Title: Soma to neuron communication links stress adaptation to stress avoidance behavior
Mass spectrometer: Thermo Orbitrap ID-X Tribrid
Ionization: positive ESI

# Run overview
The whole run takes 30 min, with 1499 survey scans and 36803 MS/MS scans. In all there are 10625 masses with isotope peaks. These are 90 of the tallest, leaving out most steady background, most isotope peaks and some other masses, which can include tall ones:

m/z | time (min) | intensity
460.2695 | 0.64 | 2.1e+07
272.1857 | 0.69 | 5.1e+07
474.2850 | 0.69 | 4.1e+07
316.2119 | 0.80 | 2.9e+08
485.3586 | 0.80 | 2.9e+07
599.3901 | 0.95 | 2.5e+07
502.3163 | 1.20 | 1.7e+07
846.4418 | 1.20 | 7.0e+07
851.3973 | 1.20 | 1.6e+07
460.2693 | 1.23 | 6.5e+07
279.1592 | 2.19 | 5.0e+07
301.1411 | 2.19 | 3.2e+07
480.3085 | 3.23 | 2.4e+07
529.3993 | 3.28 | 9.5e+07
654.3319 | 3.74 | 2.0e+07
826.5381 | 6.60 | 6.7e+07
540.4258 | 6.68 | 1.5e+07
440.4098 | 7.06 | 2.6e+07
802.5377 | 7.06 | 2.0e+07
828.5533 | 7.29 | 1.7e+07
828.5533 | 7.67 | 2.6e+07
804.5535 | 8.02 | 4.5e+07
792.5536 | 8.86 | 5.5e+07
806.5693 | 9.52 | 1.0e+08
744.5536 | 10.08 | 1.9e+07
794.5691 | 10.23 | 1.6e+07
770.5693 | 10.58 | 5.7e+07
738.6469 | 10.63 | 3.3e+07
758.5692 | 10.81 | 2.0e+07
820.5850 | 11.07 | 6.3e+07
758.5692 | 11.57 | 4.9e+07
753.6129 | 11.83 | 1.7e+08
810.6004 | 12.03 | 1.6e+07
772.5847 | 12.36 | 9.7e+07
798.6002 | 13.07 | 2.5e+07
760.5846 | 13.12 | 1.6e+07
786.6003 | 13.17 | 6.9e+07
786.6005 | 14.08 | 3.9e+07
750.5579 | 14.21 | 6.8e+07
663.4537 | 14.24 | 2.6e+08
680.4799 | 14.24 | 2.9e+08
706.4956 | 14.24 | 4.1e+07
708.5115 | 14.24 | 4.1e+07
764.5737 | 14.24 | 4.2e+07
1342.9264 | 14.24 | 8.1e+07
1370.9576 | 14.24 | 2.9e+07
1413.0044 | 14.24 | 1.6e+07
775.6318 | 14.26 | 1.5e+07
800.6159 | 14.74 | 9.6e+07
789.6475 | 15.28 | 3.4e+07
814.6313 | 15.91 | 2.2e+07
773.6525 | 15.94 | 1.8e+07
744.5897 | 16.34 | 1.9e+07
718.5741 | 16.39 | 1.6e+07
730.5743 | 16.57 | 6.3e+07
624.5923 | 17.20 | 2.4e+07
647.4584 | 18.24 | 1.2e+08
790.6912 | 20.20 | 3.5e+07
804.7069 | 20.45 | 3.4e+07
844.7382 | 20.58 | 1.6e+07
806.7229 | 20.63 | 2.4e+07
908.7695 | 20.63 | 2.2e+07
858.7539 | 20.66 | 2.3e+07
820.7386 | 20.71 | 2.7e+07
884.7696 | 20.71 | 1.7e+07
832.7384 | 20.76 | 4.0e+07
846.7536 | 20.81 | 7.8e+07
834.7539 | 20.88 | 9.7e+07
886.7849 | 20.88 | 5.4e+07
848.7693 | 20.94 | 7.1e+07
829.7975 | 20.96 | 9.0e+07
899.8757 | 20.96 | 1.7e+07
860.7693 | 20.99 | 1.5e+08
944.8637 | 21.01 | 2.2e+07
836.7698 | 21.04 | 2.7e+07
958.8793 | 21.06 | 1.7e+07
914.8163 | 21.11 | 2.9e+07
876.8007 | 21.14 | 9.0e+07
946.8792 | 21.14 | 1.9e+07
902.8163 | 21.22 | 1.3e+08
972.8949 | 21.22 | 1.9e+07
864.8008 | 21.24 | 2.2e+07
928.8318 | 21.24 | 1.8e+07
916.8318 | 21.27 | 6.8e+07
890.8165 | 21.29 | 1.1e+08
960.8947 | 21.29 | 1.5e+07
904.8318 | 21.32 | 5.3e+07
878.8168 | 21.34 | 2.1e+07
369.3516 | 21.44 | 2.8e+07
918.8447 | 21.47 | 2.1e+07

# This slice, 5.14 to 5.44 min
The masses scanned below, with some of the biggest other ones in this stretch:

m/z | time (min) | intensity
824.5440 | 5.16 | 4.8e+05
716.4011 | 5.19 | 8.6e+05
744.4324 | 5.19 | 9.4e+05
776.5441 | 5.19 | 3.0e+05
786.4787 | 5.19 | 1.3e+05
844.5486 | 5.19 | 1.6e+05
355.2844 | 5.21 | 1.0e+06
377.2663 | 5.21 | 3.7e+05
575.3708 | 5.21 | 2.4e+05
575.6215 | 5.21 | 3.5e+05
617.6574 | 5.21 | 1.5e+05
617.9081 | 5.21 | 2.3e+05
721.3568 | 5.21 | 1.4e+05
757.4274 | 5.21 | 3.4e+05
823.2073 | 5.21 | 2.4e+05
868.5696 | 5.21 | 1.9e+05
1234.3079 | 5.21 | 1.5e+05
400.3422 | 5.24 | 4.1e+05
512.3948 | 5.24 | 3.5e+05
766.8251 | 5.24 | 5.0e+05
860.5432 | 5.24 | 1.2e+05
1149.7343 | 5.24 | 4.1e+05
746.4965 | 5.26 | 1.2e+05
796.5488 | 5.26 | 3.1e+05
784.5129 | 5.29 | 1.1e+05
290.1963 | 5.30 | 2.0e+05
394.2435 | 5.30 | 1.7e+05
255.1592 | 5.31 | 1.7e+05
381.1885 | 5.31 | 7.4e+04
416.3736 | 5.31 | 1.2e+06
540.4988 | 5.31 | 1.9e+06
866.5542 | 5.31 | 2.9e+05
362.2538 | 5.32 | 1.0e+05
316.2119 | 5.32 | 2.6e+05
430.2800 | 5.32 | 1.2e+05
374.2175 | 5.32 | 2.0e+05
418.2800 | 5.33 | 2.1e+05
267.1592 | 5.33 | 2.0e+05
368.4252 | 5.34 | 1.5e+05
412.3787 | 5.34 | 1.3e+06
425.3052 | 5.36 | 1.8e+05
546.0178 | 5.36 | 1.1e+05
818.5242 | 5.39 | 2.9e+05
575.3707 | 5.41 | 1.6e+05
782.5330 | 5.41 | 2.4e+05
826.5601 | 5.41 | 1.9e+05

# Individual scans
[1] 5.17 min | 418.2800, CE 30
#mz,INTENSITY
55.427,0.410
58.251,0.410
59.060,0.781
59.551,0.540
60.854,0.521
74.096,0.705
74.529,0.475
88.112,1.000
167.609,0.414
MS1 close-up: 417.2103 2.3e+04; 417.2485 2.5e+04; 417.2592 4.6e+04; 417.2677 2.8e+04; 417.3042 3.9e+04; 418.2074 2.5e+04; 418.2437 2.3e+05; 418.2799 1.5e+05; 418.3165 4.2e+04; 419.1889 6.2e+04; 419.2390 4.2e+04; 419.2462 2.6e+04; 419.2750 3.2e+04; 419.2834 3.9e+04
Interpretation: Tentative composition C21H40NO7+. A better scan would help confirm this. Some main peaks are unassigned, so the spectrum may be mixed. The spectrum may be mixed.

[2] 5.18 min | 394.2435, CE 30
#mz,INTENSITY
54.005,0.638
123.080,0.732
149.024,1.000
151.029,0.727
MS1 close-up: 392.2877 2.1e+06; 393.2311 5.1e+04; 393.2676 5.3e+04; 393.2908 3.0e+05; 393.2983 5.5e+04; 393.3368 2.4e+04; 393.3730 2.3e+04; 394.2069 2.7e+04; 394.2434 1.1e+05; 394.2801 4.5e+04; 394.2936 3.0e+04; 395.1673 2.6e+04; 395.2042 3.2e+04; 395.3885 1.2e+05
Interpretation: Tentative composition C18H36NO8+. This ion alone may not settle the call. The spectrum may be mixed.
Peak formulas, by exact mass: m/z 123.080 C8H11O+ | m/z 149.024 C8H5O3+

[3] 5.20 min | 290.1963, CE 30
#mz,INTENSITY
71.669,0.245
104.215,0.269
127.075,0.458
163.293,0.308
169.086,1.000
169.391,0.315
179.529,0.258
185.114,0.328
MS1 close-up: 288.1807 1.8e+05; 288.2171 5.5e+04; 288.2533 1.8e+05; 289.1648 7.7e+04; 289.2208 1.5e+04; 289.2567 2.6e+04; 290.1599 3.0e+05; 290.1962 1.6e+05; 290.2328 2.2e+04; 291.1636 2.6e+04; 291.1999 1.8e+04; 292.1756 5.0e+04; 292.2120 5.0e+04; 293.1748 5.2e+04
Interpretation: Tentative composition C14H28NO5+. A better scan would help confirm this. Some main peaks are unassigned, so the spectrum may be mixed. The spectrum may be mixed.

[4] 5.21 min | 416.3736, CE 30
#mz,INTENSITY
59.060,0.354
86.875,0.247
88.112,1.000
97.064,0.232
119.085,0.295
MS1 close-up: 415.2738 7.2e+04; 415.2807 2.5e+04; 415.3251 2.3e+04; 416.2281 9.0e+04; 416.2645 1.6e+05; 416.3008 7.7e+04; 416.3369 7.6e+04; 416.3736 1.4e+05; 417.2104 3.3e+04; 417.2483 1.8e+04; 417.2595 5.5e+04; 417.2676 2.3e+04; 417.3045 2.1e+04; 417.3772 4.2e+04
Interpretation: Tentative composition C24H50NO4+. The spectrum may be mixed.
Peak formulas, by exact mass: m/z 88.112 C5H14N+ | m/z 97.064 C6H9O+ | m/z 119.085 C9H11+

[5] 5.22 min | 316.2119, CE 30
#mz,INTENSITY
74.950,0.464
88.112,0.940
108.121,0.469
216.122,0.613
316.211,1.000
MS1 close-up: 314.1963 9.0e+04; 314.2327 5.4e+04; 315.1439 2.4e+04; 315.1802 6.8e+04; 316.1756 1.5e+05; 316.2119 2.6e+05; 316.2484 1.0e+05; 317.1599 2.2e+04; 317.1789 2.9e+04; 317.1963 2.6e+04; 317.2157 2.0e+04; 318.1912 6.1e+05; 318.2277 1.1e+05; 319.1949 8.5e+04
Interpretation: The ion is C16H30NO5+. A better scan would help confirm this.
Peak formulas, by exact mass: m/z 88.112 C5H14N+ | m/z 216.122 C10H18NO4+ (C6H12O lost) | m/z 316.211 precursor

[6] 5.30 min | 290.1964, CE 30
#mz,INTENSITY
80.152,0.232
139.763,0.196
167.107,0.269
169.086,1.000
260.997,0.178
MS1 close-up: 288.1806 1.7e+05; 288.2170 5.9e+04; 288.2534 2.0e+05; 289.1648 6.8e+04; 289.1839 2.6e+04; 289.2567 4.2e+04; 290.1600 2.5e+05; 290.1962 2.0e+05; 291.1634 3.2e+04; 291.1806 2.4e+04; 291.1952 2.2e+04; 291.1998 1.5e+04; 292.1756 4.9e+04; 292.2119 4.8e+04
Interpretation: Tentative composition C14H28NO5+. A better scan would help confirm this. Some main peaks are unassigned, so the spectrum may be mixed. The spectrum may be mixed.

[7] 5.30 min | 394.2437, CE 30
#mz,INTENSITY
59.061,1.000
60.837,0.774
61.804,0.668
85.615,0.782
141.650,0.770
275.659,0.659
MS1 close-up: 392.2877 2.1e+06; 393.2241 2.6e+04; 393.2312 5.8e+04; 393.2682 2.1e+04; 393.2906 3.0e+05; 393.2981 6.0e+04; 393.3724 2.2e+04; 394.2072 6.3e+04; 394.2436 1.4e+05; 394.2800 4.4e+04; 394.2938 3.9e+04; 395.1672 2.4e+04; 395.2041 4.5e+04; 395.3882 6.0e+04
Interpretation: Tentative composition C18H36NO8+. This ion alone may not settle the call. Some main peaks are unassigned, so the spectrum may be mixed. The spectrum may be mixed.

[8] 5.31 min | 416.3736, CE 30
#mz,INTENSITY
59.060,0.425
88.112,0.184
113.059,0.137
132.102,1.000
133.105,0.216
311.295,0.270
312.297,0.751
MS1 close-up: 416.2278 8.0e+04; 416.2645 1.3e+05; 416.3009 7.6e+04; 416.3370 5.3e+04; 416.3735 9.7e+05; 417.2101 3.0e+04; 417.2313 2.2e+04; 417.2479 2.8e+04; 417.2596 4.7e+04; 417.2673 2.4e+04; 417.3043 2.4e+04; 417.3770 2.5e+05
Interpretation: [M+H]+ of C24H49NO4; a weak lead is CCCCCCCCCCCCCCCCCC(=O)OCCN(CCO)CCO or something close to it.

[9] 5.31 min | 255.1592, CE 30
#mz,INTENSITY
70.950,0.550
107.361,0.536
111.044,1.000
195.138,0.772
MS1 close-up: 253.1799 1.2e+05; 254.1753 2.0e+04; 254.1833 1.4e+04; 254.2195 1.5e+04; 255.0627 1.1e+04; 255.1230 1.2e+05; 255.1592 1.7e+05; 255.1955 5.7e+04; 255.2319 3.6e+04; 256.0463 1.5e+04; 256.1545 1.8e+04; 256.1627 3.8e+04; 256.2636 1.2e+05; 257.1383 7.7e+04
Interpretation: Tentative composition C14H23O4+. The spectrum may be mixed.
Peak formulas, by exact mass: m/z 111.044 C6H7O2+ (C8H16O2 lost) | m/z 195.138 C12H19O2+ (C2H4O2 lost)

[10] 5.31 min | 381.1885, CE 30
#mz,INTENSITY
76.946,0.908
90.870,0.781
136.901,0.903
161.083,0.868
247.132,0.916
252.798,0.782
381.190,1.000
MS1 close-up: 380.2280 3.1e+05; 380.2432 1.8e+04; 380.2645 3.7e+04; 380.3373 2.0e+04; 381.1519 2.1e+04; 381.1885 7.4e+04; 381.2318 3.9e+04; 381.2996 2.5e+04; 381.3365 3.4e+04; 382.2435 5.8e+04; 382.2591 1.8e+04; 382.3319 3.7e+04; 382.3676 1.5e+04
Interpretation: Tentative composition C18H30NaO7+. This ion alone may not settle the call. Some main peaks are unassigned, so the spectrum may be mixed. The spectrum may be mixed.

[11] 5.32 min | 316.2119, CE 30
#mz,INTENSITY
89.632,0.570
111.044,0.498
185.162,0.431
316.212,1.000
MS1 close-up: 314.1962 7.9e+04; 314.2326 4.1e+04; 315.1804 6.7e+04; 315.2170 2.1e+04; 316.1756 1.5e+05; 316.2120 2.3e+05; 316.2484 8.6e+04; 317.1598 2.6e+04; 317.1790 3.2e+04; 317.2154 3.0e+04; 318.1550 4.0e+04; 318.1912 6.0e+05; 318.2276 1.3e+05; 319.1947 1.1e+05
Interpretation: Tentative composition C16H30NO5+. A better scan would help confirm this. The spectrum may be mixed.

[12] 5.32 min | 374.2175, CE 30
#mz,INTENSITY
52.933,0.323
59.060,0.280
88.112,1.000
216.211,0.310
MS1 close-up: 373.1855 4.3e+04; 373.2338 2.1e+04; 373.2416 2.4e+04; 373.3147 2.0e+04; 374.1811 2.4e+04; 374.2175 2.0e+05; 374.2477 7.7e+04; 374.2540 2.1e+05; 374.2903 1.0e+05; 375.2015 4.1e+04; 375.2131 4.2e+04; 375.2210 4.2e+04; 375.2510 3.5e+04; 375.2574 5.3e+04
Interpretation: Tentative composition C18H32NO7+. A better scan would help confirm this. The spectrum may be mixed.
Peak formulas, by exact mass: m/z 88.112 C5H14N+

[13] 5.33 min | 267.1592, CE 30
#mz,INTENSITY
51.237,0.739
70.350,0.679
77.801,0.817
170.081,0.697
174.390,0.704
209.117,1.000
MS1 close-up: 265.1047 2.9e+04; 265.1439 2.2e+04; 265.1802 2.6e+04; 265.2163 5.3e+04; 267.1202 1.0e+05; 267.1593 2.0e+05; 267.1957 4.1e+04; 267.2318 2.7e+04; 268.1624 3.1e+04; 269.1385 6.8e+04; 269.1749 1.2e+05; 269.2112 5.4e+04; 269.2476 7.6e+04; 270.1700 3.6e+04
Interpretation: The ion is C15H23O4+. A better scan would help confirm this. Some main peaks are unassigned, so the spectrum may be mixed.

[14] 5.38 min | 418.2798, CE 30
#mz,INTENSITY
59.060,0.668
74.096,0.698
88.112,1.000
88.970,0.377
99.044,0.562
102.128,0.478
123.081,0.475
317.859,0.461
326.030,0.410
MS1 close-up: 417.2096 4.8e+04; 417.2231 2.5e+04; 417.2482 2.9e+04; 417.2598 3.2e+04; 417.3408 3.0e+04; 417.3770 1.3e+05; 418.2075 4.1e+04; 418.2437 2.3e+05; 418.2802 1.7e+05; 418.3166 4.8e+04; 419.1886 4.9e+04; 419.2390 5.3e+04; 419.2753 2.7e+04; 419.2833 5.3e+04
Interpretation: Tentative composition C21H40NO7+. A better scan would help confirm this. The spectrum may be mixed.
Peak formulas, by exact mass: m/z 74.096 C4H12N+ | m/z 88.112 C5H14N+ | m/z 99.044 C5H7O2+ | m/z 102.128 C6H16N+ | m/z 123.081 C8H11O+

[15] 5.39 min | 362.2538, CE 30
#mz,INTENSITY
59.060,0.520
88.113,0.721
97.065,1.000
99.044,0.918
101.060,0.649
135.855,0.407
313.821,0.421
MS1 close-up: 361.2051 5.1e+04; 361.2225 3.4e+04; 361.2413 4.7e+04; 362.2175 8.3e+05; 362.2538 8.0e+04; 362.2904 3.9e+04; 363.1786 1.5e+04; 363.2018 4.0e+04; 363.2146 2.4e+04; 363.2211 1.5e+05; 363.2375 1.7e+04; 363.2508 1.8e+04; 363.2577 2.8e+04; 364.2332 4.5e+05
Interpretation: Tentative composition C18H36NO6+. The spectrum may be mixed.
Peak formulas, by exact mass: m/z 88.113 C5H14N+ | m/z 97.065 C6H9O+ | m/z 99.044 C5H7O2+ | m/z 101.060 C5H9O2+

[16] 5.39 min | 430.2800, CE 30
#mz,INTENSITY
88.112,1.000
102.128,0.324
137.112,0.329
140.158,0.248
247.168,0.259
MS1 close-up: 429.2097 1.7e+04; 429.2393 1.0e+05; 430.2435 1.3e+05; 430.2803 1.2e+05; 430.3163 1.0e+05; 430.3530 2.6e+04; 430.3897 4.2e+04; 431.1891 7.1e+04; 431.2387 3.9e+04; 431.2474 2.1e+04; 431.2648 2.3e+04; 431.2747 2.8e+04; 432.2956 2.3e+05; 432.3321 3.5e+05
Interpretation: By mass alone: 102.128 C6H16N+, 88.112 C5H14N+. The spectrum may be mixed.

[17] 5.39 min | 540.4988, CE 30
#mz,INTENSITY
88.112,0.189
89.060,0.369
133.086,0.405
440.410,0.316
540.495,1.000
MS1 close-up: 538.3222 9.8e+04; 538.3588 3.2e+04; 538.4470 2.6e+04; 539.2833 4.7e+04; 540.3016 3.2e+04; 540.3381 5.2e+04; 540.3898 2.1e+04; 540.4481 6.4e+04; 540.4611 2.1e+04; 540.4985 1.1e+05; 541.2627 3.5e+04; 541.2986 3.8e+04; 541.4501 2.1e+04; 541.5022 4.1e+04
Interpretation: Tentative composition C33H66NO4+. A better scan would help confirm this. The spectrum may be mixed.
Peak formulas, by exact mass: m/z 88.112 C5H14N+ | m/z 440.410 C27H54NO3+ (C6H12O lost) | m/z 540.495 precursor

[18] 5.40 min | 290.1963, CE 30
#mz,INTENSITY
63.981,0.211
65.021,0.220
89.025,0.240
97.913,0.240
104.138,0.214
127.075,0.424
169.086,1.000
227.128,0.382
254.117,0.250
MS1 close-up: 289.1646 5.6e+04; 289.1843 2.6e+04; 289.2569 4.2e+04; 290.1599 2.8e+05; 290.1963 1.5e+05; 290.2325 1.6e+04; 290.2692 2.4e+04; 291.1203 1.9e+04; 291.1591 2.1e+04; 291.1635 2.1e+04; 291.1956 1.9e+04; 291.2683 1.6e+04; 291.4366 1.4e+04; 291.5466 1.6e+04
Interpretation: Tentative composition C14H28NO5+. A better scan would help confirm this. Some main peaks are unassigned, so the spectrum may be mixed. The spectrum may be mixed.

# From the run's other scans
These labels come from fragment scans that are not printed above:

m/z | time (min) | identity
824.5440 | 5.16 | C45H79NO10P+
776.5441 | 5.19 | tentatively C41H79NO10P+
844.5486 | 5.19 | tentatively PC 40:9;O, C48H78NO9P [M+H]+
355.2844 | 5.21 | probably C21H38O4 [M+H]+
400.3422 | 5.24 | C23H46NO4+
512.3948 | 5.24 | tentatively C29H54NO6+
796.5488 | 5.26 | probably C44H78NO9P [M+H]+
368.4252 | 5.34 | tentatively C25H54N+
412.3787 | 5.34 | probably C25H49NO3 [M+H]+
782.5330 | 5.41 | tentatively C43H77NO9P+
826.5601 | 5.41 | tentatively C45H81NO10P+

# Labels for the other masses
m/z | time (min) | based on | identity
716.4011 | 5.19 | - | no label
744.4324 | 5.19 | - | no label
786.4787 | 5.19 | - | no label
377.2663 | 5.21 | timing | probably [M+Na]+ of the molecule that gives 355.2844 (C21H38O4)
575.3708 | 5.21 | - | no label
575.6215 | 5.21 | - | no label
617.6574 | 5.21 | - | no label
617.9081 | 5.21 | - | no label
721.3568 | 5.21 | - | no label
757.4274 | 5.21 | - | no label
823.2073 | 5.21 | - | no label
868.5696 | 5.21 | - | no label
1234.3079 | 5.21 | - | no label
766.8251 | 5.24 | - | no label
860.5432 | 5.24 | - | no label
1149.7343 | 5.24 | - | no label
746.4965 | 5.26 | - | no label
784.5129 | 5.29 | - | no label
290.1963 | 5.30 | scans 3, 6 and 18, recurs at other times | tentatively C14H28NO5+ (the spectrum may be mixed) (perhaps background, or a peak's tail)
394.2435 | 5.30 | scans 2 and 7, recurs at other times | tentatively C18H36NO8+ (the spectrum may be mixed) (perhaps background, or a peak's tail)
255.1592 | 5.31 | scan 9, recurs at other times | tentatively C14H23O4+ (the spectrum may be mixed) (perhaps background, or a peak's tail)
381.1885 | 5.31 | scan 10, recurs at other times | tentatively C18H30NaO7+ (the spectrum may be mixed) (perhaps background, or a peak's tail)
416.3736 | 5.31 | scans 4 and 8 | tentatively CCCCCCCCCCCCCCCCCC(=O)OCCN(CCO)CCO or an isomer, C24H49NO4 [M+H]+, usually a lab contaminant
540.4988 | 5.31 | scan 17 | tentatively C33H66NO4+ (the spectrum may be mixed)
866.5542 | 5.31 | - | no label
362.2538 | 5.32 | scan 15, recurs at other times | tentatively C18H36NO6+ (the spectrum may be mixed) (perhaps background, or a peak's tail)
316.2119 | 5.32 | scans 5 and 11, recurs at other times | probably C16H30NO5+ (perhaps background, or a peak's tail)
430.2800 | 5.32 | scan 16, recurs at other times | no label (perhaps background, or a peak's tail)
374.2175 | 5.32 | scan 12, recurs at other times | tentatively C18H32NO7+ (the spectrum may be mixed) (perhaps background, or a peak's tail)
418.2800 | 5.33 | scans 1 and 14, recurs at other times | tentatively C21H40NO7+ (the spectrum may be mixed) (perhaps background, or a peak's tail)
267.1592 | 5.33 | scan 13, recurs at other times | probably C15H23O4+ (the spectrum may be mixed) (perhaps background, or a peak's tail)
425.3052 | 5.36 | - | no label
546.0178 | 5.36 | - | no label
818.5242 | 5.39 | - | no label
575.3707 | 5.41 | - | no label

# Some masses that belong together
- At 5.21 min, 2 masses probably come from one molecule, C21H38O4: 355.2844 [M+H]+ and 377.2663 [M+Na]+.